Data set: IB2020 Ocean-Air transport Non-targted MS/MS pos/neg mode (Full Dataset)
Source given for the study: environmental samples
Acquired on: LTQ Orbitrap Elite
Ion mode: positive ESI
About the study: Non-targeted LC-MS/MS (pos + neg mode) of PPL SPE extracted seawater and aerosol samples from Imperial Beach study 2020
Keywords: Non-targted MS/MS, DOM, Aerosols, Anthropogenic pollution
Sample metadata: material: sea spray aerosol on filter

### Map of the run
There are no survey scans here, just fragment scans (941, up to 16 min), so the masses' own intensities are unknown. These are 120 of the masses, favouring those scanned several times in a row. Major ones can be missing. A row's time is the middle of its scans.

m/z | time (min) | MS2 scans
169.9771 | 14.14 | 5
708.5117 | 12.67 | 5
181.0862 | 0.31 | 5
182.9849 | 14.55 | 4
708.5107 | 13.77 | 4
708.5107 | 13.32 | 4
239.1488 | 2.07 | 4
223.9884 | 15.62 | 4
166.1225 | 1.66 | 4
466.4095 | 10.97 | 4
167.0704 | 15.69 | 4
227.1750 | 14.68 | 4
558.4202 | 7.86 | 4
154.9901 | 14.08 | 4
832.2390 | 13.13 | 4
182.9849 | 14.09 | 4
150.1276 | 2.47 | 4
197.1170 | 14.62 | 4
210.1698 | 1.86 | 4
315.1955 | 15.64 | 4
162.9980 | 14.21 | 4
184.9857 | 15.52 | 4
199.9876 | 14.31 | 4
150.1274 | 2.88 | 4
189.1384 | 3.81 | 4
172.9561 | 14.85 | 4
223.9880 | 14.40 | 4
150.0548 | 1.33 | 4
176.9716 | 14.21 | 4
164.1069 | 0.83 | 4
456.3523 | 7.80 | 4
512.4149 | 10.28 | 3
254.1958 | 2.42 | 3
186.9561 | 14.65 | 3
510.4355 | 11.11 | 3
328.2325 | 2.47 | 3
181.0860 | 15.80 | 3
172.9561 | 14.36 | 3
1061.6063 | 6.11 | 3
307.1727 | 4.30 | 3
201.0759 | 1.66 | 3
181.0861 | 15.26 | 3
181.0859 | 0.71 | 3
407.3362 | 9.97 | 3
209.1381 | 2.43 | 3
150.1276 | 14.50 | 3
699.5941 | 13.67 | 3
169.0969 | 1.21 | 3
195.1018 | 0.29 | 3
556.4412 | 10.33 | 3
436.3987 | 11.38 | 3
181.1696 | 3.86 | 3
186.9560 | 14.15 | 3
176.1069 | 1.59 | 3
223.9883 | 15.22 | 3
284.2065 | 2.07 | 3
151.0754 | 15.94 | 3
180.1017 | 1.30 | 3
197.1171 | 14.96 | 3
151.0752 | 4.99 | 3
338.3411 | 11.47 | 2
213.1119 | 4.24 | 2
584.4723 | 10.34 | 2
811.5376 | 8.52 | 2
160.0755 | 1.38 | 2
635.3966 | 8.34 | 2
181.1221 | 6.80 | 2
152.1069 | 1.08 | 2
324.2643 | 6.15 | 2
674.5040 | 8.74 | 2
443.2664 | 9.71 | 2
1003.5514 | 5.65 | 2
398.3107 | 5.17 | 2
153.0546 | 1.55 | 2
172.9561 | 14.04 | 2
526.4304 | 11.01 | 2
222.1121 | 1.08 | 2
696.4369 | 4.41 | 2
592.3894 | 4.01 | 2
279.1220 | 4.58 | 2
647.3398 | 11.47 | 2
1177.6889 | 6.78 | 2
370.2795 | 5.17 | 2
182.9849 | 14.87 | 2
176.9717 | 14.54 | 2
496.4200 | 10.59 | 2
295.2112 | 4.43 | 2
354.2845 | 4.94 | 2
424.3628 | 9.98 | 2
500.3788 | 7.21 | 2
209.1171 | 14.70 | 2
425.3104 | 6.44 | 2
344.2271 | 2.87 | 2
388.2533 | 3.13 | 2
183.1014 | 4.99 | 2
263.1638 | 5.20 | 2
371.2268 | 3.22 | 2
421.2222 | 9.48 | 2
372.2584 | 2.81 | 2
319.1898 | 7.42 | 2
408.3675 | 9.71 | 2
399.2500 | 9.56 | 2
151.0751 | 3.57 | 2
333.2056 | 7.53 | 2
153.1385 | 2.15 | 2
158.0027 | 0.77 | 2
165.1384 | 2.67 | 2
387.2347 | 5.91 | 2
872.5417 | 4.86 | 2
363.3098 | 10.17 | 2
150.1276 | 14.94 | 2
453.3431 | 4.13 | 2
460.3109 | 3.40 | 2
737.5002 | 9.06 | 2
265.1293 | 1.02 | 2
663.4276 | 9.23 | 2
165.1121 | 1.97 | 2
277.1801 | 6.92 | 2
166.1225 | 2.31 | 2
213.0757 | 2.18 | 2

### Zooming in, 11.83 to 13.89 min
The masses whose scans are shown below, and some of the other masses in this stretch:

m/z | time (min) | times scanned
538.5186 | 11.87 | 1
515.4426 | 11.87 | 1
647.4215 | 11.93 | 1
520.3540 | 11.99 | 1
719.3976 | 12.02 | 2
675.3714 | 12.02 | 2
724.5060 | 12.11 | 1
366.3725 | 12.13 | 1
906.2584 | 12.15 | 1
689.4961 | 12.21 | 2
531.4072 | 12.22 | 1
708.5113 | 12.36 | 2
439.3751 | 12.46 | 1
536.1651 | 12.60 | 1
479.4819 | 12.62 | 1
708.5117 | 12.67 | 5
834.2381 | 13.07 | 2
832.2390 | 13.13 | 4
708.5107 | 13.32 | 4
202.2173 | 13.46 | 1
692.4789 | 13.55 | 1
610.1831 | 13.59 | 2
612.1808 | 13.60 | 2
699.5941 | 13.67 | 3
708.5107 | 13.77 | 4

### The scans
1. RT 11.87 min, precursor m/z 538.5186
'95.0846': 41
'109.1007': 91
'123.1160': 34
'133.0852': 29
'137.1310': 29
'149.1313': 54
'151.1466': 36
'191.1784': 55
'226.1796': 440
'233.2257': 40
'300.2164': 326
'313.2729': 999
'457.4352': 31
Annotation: Tentative composition C34H68NO3+. This scan alone may not settle the call. Estimated probability 0.79.

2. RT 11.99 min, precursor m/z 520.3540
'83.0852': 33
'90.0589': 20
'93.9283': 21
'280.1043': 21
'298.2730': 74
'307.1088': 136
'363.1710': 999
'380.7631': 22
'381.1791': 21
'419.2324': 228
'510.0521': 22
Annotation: [M+NH4]+ of C30H47O4P; best candidate, uncertain: bis(2,4-ditert-butylphenyl) ethyl phosphate, CCOP(=O)(Oc1ccc(C(C)(C)C)cc1C(C)(C)C)Oc1ccc(C(C)(C)C)cc1C(C)(C)C. Estimated probability 0.60.
Structure candidates for C30H47O4P [M+NH4]+, most likely first:
- bis(2,4-ditert-butylphenyl) ethyl phosphate, CCOP(=O)(Oc1ccc(C(C)(C)C)cc1C(C)(C)C)Oc1ccc(C(C)(C)C)cc1C(C)(C)C 0.60
- other 0.40

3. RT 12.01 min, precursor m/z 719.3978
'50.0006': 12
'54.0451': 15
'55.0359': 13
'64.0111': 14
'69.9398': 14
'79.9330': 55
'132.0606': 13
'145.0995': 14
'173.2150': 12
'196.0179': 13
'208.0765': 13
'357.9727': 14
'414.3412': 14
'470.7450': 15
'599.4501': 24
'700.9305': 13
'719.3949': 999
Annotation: Tentative composition C37H60NaO12+. This scan alone may not settle the call.

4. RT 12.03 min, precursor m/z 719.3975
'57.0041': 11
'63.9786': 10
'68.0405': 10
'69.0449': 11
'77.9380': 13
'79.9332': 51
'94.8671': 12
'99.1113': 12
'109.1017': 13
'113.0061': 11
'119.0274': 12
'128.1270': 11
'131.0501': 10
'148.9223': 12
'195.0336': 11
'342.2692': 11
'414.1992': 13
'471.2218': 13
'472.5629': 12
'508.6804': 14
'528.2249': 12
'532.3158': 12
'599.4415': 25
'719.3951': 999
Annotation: Tentative composition C37H60NaO12+. This scan alone may not settle the call.

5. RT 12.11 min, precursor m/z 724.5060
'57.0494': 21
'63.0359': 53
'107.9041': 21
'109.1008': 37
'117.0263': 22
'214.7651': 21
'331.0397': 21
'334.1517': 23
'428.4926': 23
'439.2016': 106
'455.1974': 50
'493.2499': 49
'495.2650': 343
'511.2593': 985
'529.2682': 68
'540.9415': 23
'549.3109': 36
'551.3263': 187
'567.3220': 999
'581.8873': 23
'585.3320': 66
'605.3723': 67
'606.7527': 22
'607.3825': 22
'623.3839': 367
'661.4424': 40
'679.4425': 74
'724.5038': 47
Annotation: Formula candidates: C44H71NO5P+, score 0.08. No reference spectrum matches.

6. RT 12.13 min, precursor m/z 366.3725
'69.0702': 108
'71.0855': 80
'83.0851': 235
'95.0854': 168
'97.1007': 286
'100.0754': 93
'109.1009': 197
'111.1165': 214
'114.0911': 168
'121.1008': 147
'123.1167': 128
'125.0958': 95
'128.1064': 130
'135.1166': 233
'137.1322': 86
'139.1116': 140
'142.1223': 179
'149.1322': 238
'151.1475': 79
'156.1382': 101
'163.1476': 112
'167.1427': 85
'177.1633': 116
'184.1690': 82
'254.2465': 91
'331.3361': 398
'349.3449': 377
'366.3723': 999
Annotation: Neutral losses: NH3 to 349.3449, H2O + NH3 to 331.3361. The ion is C24H48NO+. Estimated probability 0.99. Class: Fatty Acyls.

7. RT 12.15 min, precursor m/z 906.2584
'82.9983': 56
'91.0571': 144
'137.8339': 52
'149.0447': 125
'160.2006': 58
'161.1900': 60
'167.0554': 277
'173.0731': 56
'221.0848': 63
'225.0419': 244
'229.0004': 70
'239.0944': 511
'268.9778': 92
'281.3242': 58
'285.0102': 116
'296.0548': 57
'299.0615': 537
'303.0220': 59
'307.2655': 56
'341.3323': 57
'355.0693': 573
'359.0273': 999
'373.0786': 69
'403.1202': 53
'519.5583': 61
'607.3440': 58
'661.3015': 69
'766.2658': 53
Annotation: Likely siloxane background ion. Estimated probability 0.95.

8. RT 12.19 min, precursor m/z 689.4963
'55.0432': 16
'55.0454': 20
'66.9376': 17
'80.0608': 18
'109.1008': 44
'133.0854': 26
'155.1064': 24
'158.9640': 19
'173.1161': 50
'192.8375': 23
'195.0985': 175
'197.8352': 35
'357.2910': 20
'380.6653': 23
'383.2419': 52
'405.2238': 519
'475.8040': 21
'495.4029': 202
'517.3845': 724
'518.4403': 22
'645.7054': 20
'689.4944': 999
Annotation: Tentative composition C39H70NaO8+.

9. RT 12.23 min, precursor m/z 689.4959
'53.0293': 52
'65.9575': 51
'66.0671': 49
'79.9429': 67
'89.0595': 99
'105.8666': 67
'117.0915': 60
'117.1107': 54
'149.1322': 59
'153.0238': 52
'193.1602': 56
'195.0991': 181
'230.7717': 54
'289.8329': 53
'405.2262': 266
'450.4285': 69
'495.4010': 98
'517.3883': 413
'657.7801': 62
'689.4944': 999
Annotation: The ion is C39H70NaO8+. This scan alone may not settle the call.

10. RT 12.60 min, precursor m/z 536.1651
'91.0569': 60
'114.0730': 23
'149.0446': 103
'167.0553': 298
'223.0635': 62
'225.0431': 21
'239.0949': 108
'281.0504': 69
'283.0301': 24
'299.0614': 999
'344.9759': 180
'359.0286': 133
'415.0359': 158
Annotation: Likely siloxane background ion. Estimated probability 0.95.

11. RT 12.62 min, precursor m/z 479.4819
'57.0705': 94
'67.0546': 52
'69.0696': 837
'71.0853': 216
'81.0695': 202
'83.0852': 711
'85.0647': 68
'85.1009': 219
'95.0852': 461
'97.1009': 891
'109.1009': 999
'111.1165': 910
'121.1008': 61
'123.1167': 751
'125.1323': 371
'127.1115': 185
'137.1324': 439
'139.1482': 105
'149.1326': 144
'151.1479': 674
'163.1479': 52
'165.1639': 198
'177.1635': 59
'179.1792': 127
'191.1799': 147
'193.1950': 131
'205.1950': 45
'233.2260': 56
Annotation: Tentative composition C32H63O2+. Estimated probability 0.78.

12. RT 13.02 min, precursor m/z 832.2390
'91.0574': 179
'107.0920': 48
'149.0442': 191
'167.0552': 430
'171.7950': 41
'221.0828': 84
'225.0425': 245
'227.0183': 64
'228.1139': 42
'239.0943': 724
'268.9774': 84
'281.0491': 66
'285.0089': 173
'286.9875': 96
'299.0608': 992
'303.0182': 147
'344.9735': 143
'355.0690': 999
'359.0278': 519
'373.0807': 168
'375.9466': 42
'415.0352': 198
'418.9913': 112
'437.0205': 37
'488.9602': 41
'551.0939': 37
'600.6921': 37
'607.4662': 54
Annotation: Likely siloxane background ion. Estimated probability 0.95.

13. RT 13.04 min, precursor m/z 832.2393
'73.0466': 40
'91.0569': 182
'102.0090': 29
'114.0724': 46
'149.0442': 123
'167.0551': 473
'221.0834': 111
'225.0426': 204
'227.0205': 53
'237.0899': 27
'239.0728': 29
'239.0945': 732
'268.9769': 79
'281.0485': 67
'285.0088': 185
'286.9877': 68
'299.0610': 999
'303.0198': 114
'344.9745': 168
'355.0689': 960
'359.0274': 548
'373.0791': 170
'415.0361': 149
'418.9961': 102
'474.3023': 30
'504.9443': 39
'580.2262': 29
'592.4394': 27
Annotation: Likely siloxane background ion. Estimated probability 0.95.

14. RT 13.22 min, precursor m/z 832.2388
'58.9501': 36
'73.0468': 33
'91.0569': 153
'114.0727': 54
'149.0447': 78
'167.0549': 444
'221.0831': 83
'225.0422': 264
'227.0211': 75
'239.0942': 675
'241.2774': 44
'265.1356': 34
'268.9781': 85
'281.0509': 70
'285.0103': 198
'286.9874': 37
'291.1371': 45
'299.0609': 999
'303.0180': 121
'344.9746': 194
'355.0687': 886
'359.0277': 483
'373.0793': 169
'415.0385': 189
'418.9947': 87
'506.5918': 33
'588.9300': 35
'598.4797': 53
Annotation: Likely siloxane background ion. Estimated probability 0.95.

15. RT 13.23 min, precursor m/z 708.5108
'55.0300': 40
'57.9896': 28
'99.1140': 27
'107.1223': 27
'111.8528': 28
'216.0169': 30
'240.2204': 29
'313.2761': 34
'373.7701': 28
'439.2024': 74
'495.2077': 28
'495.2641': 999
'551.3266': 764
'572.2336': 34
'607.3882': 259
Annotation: Formula candidates: C44H71NO4P+, score 0.18. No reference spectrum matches.

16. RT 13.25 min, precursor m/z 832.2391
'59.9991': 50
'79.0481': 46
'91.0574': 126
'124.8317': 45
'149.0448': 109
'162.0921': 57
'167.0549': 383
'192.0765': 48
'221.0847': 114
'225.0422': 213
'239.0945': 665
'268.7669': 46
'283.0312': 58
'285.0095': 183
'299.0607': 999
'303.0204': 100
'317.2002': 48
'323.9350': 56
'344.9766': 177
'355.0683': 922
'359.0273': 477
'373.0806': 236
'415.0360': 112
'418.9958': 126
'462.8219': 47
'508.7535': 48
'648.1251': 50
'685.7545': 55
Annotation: Likely siloxane background ion. Estimated probability 0.95.

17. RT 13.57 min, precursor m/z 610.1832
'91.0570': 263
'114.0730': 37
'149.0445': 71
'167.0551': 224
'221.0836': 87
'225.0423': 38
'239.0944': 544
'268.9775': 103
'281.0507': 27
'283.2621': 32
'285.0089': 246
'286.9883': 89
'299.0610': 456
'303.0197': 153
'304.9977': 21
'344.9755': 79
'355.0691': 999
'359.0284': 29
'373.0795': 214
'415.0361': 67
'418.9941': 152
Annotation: Likely siloxane background ion. Estimated probability 0.95.

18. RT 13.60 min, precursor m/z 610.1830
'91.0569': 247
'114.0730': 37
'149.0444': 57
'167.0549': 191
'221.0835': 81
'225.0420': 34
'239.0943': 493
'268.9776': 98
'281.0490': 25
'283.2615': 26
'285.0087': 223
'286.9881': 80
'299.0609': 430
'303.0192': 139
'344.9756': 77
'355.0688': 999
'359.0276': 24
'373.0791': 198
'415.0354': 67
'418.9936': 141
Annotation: Likely siloxane background ion. Estimated probability 0.95.

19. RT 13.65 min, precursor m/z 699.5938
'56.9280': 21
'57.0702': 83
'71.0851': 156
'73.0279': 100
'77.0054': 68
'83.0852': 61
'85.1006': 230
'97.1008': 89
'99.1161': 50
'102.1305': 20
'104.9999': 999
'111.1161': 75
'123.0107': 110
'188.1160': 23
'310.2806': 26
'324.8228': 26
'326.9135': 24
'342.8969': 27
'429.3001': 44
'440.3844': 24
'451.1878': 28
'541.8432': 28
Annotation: Ion C42H83O5S+, likely [M+H]+ of C42H82O5S; structure open. Estimated probability 0.88.

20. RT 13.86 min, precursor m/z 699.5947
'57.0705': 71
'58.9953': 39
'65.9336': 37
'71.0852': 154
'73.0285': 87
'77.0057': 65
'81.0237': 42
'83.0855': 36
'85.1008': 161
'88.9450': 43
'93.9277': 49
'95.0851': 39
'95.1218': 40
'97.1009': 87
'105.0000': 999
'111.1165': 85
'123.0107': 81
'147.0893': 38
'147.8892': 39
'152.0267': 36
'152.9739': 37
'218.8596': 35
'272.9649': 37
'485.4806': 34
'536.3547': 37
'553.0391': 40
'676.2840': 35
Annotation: Peaks explained: 105.0000 C3H5O2S+, 85.1008 C6H13+. Ion C42H83O5S+, likely [M+H]+ of C42H82O5S; structure open. Estimated probability 0.85.

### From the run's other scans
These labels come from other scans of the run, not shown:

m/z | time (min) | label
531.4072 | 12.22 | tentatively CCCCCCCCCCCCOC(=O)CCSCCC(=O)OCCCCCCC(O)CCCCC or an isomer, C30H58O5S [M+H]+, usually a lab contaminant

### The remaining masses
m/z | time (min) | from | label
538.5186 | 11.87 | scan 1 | tentatively C34H68NO3+
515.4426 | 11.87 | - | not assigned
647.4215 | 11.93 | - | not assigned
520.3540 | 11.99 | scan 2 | tentatively bis(2,4-ditert-butylphenyl) ethyl phosphate, C30H47O4P [M+NH4]+, usually a lab contaminant
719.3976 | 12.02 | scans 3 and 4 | tentatively C37H60NaO12+
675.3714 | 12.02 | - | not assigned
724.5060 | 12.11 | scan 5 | not assigned
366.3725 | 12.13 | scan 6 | C24H48NO+
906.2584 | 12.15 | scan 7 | probably a siloxane background ion
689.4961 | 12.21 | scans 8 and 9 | tentatively C39H70NaO8+
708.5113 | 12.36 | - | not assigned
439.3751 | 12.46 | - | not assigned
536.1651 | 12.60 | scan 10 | probably a siloxane background ion
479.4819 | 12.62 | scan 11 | tentatively C32H63O2+
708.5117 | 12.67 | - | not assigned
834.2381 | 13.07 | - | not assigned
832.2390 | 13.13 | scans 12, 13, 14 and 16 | probably a siloxane background ion
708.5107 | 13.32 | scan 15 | not assigned
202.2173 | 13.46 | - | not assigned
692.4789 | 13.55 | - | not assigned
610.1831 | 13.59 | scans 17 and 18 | probably a siloxane background ion
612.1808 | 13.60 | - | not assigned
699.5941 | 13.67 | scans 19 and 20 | probably C42H82O5S [M+H]+
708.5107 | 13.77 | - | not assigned